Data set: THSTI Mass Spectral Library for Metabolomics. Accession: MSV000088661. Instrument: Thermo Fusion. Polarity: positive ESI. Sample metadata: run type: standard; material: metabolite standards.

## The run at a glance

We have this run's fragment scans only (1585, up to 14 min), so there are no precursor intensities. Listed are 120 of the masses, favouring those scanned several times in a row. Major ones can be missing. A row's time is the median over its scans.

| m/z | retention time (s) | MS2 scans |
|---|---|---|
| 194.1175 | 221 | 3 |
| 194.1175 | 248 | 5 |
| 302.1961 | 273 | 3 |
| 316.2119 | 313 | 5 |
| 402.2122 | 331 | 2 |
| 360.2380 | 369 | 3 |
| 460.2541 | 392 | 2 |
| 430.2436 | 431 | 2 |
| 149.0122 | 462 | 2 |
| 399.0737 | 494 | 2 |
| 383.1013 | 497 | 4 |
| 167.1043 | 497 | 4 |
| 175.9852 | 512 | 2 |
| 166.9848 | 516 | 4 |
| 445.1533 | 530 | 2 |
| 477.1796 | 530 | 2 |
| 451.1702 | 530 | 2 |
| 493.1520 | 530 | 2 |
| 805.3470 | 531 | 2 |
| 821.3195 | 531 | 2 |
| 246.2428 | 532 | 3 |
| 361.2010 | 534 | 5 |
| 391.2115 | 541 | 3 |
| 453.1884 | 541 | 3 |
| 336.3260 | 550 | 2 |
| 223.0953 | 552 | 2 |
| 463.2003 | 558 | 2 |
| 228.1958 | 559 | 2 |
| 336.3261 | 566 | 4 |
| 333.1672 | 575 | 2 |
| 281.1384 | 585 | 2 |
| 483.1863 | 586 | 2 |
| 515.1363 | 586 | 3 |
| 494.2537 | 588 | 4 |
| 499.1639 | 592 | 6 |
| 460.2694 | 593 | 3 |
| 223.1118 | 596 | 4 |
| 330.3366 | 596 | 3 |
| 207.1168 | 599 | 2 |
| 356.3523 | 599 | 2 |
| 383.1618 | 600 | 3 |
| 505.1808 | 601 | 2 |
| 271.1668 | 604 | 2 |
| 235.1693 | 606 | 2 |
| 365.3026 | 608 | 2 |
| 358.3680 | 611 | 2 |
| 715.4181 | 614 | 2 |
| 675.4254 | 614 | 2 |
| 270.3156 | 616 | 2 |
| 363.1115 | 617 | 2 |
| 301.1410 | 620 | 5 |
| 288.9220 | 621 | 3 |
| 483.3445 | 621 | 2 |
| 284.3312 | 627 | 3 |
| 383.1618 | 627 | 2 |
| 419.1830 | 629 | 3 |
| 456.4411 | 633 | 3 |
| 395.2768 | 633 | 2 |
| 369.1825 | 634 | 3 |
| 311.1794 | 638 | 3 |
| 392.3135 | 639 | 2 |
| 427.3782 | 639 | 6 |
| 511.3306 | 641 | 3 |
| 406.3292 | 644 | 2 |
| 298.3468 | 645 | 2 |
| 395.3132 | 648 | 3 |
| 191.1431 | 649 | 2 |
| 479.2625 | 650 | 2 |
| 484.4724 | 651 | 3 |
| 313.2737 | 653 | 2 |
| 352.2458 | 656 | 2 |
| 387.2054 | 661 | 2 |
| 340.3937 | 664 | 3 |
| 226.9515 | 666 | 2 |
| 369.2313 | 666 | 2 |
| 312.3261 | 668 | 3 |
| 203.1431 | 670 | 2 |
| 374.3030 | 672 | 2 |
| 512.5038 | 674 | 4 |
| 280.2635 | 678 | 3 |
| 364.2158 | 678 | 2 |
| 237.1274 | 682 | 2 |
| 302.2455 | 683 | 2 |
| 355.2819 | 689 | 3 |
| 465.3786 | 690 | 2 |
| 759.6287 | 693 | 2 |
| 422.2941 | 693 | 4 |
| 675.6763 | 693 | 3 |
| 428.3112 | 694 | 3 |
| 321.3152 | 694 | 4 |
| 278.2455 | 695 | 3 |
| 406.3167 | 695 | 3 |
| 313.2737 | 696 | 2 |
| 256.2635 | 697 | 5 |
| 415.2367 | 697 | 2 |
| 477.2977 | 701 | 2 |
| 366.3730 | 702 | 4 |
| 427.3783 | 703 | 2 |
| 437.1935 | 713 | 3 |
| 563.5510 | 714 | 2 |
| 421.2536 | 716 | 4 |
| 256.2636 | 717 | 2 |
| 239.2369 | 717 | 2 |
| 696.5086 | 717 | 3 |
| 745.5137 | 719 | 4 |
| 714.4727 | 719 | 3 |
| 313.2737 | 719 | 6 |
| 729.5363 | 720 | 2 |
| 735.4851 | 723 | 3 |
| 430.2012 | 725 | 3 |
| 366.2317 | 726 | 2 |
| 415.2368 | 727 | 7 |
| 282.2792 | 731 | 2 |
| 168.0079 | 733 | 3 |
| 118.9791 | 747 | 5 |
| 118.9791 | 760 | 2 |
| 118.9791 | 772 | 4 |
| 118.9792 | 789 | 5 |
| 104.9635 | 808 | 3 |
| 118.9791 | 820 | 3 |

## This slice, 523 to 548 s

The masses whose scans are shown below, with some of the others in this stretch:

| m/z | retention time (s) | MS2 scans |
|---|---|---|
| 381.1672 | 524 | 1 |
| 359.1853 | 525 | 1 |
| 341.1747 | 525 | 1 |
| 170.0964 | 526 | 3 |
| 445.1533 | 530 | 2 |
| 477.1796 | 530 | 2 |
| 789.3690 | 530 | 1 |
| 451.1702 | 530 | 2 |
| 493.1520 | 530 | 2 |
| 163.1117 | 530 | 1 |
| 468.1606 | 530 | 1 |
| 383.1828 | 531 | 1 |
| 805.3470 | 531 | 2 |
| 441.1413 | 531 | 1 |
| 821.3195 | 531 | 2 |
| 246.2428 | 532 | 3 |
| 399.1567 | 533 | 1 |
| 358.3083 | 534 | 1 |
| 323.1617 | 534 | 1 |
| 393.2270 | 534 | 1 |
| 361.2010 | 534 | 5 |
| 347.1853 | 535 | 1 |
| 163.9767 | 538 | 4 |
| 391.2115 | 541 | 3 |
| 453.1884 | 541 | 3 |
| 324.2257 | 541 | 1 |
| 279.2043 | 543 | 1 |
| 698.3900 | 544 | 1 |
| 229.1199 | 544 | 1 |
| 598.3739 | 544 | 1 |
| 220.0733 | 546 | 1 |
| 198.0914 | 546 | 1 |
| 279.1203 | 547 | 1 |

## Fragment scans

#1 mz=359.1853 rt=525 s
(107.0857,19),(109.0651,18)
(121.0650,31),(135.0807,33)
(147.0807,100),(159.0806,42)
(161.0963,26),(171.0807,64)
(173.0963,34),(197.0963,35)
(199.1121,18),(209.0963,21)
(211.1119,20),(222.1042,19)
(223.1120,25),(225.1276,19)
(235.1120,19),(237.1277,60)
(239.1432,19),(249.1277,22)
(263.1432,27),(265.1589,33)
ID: Likely formula C21H26O5 ([M+H]+, ion C21H27O5+). Likely class: Steroids and steroid derivatives.
Assigned peaks: m/z 107.0857 C8H11+ | m/z 109.0651 C7H9O+ | m/z 121.0650 C8H9O+ | m/z 135.0807 C9H11O+ | m/z 147.0807 C10H11O+ | m/z 159.0806 C11H11O+ | m/z 161.0963 C11H13O+ | m/z 171.0807 C12H11O+ | m/z 173.0963 C12H13O+ | m/z 197.0963 C14H13O+ | m/z 199.1121 C14H15O+ | m/z 209.0963 C15H13O+ | m/z 211.1119 C15H15O+ | m/z 222.1042 C16H14O+• | m/z 223.1120 C16H15O+ | m/z 225.1276 C16H17O+ | m/z 237.1277 C17H17O+ | m/z 239.1432 C17H19O+ | m/z 249.1277 C18H17O+ | m/z 263.1432 C19H19O+ | m/z 265.1589 C19H21O+ (C2H6O4 lost)
Ranked candidates for C21H26O5 [M+H]+: prednisone, CC12C=CC(=O)C=C1CCC1C2C(=O)CC2(C)C1CCC2(O)C(=O)CO 12% | none of these 88%

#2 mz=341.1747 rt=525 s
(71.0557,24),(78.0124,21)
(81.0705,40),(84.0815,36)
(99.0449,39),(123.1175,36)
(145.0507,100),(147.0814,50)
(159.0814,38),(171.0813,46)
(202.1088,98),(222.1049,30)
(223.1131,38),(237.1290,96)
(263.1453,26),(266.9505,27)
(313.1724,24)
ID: Fragments with one fitting formula: 123.1175 C9H15+, 81.0705 C6H9+.

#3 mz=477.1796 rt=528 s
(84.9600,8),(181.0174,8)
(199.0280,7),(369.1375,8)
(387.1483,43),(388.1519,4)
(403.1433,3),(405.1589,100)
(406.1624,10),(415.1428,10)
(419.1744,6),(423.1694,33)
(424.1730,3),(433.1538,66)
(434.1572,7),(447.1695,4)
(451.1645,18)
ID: Tentative formulas, best first: C21H33O10S+ 0.47.

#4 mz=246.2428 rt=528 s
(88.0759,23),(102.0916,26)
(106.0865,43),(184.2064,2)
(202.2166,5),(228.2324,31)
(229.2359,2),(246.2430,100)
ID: The ion is C14H32NO2+. Likely class: Fatty Acyls.
Assigned peaks: m/z 184.2064 C12H26N+ (C2H6O2 lost) | m/z 202.2166 C12H28NO+ (C2H4O lost) | m/z 228.2324 C14H30NO+ (H2O lost) | m/z 246.2430 C14H32NO2+ (precursor)

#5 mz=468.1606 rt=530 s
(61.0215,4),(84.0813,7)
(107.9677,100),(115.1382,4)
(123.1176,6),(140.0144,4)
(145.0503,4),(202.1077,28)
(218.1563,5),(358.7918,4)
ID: Fragments with one fitting formula: 123.1176 C9H15+, 84.0813 C5H10N+.

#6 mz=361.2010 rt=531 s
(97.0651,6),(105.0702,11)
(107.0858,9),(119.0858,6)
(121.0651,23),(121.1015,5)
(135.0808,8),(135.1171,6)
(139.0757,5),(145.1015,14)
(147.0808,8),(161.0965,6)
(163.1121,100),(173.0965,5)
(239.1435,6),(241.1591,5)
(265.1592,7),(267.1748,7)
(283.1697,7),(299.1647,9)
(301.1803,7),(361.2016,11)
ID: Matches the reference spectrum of Cortisone. Formula C21H28O5, ion [M+H]+, structure CC12CCC(=O)C=C1CCC1C2C(=O)CC2(C)C1CCC2(O)C(=O)CO.
Assigned peaks: m/z 97.0651 C6H9O+ | m/z 105.0702 C8H9+ | m/z 107.0858 C8H11+ | m/z 119.0858 C9H11+ | m/z 121.0651 C8H9O+ | m/z 121.1015 C9H13+ | m/z 135.0808 C9H11O+ | m/z 135.1171 C10H15+ | m/z 139.0757 C8H11O2+ | m/z 145.1015 C11H13+ | m/z 147.0808 C10H11O+ | m/z 161.0965 C11H13O+ | m/z 163.1121 C11H15O+ | m/z 173.0965 C12H13O+ | m/z 239.1435 C17H19O+ | m/z 241.1591 C17H21O+ | m/z 265.1592 C19H21O+ | m/z 267.1748 C19H23O+ (C2H6O4 lost) | m/z 283.1697 C19H23O2+ (C2H6O3 lost) | m/z 299.1647 C19H23O3+ (C2H6O2 lost) | m/z 301.1803 C19H25O3+ (C2H4O2 lost) | m/z 361.2016 C21H29O5+ (precursor)

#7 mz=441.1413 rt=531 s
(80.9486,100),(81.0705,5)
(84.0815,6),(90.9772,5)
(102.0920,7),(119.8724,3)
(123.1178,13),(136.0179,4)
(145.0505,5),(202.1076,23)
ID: Fragments with one fitting formula: 102.0920 C5H12NO+, 84.0815 C5H10N+, 81.0705 C6H9+.

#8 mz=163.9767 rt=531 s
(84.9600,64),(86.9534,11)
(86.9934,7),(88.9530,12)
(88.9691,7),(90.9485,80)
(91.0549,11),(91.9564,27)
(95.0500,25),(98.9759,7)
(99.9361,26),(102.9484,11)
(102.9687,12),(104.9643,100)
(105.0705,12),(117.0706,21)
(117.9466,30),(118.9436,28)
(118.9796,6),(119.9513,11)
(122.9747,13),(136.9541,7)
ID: Likely inorganic or metal-containing ion.

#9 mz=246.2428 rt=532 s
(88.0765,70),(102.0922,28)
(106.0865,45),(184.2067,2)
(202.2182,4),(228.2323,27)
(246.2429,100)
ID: The ion is C14H32NO2+.
Assigned peaks: m/z 228.2323 C14H30NO+ (H2O lost) | m/z 246.2429 C14H32NO2+ (precursor)

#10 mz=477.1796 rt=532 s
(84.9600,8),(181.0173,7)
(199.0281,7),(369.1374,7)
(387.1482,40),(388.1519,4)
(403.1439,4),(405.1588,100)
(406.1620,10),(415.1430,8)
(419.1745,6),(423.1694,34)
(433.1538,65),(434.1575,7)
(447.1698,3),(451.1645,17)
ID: Tentative formulas, best first: C21H33O10S+ 0.42; C18H35N2NaO7PS+ 0.18.

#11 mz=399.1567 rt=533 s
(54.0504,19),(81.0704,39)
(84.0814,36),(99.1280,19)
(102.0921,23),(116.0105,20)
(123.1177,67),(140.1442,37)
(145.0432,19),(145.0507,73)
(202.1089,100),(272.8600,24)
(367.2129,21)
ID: Elutes with scan 6, and the two masses fit one molecule, C21H28O5, as [M+H]+ there and [M+K]+ here. Without that clue: Fragments with one fitting formula: 140.1442 C9H18N+, 102.0921 C5H12NO+, 84.0814 C5H10N+, 81.0704 C6H9+.

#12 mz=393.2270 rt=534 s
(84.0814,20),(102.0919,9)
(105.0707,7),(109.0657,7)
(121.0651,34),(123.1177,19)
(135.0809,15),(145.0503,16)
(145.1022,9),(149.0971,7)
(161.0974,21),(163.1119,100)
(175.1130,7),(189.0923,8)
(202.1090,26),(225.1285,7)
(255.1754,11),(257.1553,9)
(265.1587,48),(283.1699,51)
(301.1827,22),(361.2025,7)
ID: Fragments with one fitting formula: 163.1119 C11H15O+, 145.0503 C6H9O4+, 135.0809 C9H11O+, 121.0651 C8H9O+, 102.0919 C5H12NO+, 84.0814 C5H10N+.

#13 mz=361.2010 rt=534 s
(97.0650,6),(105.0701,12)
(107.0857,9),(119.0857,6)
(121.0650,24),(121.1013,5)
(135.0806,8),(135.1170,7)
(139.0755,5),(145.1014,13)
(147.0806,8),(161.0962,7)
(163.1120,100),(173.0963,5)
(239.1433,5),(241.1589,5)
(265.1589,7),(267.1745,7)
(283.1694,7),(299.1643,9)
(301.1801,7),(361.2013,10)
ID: [M+H]+ of Cortisone (C21H28O5); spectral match. CC12CCC(=O)C=C1CCC1C2C(=O)CC2(C)C1CCC2(O)C(=O)CO. (Lipids and lipid-like molecules / Steroids and steroid derivatives).
Assigned peaks: m/z 97.0650 C6H9O+ | m/z 105.0701 C8H9+ | m/z 107.0857 C8H11+ | m/z 119.0857 C9H11+ | m/z 121.0650 C8H9O+ | m/z 121.1013 C9H13+ | m/z 135.0806 C9H11O+ | m/z 135.1170 C10H15+ | m/z 139.0755 C8H11O2+ | m/z 145.1014 C11H13+ | m/z 147.0806 C10H11O+ | m/z 161.0962 C11H13O+ | m/z 163.1120 C11H15O+ | m/z 173.0963 C12H13O+ | m/z 239.1433 C17H19O+ | m/z 241.1589 C17H21O+ | m/z 265.1589 C19H21O+ | m/z 267.1745 C19H23O+ (C2H6O4 lost) | m/z 283.1694 C19H23O2+ (C2H6O3 lost) | m/z 299.1643 C19H23O3+ (C2H6O2 lost) | m/z 301.1801 C19H25O3+ (C2H4O2 lost) | m/z 361.2013 C21H29O5+ (precursor)

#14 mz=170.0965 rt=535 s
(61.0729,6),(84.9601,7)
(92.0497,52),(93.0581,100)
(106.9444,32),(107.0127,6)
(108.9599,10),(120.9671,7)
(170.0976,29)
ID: The ion is C12H12N+. Likely class: Benzene and substituted derivatives.
Assigned peaks: m/z 92.0497 C6H6N+ (C6H6 lost) | m/z 93.0581 C6H7N+• | m/z 170.0976 C12H12N+ (precursor)

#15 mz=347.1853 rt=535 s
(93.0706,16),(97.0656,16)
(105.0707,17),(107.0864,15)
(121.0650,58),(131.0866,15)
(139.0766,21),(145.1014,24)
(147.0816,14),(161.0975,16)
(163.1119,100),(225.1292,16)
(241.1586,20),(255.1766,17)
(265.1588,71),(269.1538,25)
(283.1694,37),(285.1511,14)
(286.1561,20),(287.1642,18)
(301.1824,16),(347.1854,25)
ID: Likely formula C20H26O5 ([M+H]+, ion C20H27O5+). Likely class: Steroids and steroid derivatives.
Assigned peaks: m/z 93.0706 C7H9+ | m/z 97.0656 C6H9O+ | m/z 105.0707 C8H9+ | m/z 107.0864 C8H11+ | m/z 121.0650 C8H9O+ | m/z 131.0866 C10H11+ | m/z 139.0766 C8H11O2+ | m/z 145.1014 C11H13+ | m/z 147.0816 C10H11O+ | m/z 161.0975 C11H13O+ | m/z 163.1119 C11H15O+ | m/z 241.1586 C17H21O+ | m/z 265.1588 C19H21O+ | m/z 269.1538 C18H21O2+ (C2H6O3 lost) | m/z 283.1694 C19H23O2+ (CH2O2 + H2O lost) | m/z 286.1561 C18H22O3+• | m/z 287.1642 C18H23O3+ (C2H4O2 lost) | m/z 347.1854 C20H27O5+ (precursor)
Ranked candidates for C20H26O5 [M+H]+: CC12CCC(=O)C=C1CCC1C2C(=O)CC2(C)C1CCC2(O)C(=O)O 27% | CC12CCC(=O)C=C1CCC1C2C(=O)C2(C)C1CCC2(O)C(=O)CO 6% | CC12CCC(=O)C=C1CCC1C3CCC(O)(C(=O)CO)C3CC(=O)C12 4% | none of these 63%

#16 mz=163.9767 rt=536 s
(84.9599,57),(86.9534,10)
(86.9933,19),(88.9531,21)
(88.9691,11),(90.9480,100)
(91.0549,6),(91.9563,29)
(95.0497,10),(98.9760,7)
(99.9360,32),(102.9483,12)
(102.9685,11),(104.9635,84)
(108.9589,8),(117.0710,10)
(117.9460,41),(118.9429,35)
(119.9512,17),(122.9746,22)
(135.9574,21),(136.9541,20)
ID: Likely inorganic or metal-containing ion.

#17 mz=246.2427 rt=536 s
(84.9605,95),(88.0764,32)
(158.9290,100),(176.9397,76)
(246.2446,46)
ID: Best ion formula, uncertain: C14H32NO2+. Much of the strong signal is not assigned to this ion.

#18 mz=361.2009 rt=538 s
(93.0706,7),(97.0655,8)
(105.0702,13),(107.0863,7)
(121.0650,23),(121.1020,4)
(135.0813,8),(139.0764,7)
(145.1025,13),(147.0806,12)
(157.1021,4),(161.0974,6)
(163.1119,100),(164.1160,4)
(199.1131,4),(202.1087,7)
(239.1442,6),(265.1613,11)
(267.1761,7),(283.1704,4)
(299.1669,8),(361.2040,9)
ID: C21H28O5, seen as [M+H]+. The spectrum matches Cortisone, C12CCC(O)(C(=O)CO)C1(C)CC(=O)C1C2CCC2=CC(=O)CCC21C (MSI level 2). (Lipids and lipid-like molecules > Steroids and steroid derivatives).
Assigned peaks: m/z 93.0706 C7H9+ | m/z 97.0655 C6H9O+ | m/z 105.0702 C8H9+ | m/z 107.0863 C8H11+ | m/z 121.0650 C8H9O+ | m/z 121.1020 C9H13+ | m/z 135.0813 C9H11O+ | m/z 139.0764 C8H11O2+ | m/z 147.0806 C10H11O+ | m/z 157.1021 C12H13+ | m/z 161.0974 C11H13O+ | m/z 163.1119 C11H15O+ | m/z 199.1131 C14H15O+ | m/z 239.1442 C17H19O+ | m/z 283.1704 C19H23O2+ (C2H6O3 lost) | m/z 361.2040 C21H29O5+ (precursor)

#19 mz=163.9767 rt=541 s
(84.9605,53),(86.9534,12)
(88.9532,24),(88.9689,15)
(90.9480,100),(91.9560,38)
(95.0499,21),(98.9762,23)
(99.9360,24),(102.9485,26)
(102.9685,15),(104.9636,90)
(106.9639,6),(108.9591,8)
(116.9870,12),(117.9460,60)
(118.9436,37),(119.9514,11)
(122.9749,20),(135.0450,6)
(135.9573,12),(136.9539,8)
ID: Likely inorganic or metal-containing ion.

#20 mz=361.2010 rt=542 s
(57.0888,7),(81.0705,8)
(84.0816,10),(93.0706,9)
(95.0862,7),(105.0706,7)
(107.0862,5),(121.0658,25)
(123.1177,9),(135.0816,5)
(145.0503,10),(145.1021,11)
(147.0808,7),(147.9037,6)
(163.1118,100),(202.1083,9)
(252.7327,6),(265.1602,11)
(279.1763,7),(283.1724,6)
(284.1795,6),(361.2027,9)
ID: Fragments with one fitting formula: 163.1118 C11H15O+, 145.0503 C6H9O4+, 107.0862 C8H11+, 105.0706 C8H9+, 95.0862 C7H11+, 81.0705 C6H9+.

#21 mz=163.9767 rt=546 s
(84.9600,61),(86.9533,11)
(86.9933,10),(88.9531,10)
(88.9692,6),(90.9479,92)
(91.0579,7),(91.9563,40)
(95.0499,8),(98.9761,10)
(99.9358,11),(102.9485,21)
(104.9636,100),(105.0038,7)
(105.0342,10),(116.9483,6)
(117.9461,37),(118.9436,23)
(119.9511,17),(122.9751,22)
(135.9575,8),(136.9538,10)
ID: Likely inorganic or metal-containing ion.

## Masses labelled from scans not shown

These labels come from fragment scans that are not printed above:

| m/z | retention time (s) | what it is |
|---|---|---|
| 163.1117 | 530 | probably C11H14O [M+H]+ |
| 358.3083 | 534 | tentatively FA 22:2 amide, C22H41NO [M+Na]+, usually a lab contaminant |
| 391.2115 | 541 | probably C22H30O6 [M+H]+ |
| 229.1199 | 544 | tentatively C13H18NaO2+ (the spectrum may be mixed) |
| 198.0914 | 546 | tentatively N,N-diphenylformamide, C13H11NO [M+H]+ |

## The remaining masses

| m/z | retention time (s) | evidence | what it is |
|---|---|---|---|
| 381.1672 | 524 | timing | probably [M+Na]+ of the molecule that gives 359.1853 (C21H26O5) |
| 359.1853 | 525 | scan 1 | probably C21H26O5 [M+H]+ |
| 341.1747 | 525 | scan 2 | no label |
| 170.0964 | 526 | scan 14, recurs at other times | C12H12N+ (perhaps background, or a peak's tail) |
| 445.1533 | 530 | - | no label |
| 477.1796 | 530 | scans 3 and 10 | no label |
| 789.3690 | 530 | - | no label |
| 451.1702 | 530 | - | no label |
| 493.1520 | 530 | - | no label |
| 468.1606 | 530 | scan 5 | no label |
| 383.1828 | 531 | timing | probably [M+Na]+ of the molecule that gives 361.2010 (putatively Cortisone) |
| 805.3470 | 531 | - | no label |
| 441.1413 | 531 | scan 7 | no label |
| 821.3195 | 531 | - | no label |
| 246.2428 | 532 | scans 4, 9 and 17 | C14H32NO2+ |
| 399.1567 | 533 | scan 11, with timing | probably [M+K]+ of the molecule that gives 361.2010 (putatively Cortisone) |
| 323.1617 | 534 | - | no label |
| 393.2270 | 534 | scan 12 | no label |
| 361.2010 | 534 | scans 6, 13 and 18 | putatively Cortisone, C21H28O5 [M+H]+ |
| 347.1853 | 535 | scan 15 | probably C20H26O5 [M+H]+ |
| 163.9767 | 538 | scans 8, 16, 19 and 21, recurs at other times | probably an inorganic or metal-containing ion (perhaps background, or a peak's tail) |
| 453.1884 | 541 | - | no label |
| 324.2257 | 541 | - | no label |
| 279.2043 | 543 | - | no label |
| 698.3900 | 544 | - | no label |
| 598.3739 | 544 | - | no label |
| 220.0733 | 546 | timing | probably [M+Na]+ of the molecule that gives 198.0914 (tentatively N,N-diphenylformamide) |
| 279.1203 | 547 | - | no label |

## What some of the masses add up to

- At 525 s, 2 masses probably come from one molecule, C21H26O5: 359.1853 [M+H]+ and 381.1672 [M+Na]+.
- At 534 s, 3 masses probably come from one molecule, putatively Cortisone (C21H28O5): 361.2010 [M+H]+, 383.1828 [M+Na]+ and 399.1567 [M+K]+.
- At 546 s, 2 masses probably come from one molecule, tentatively N,N-diphenylformamide (C13H11NO): 198.0914 [M+H]+ and 220.0733 [M+Na]+.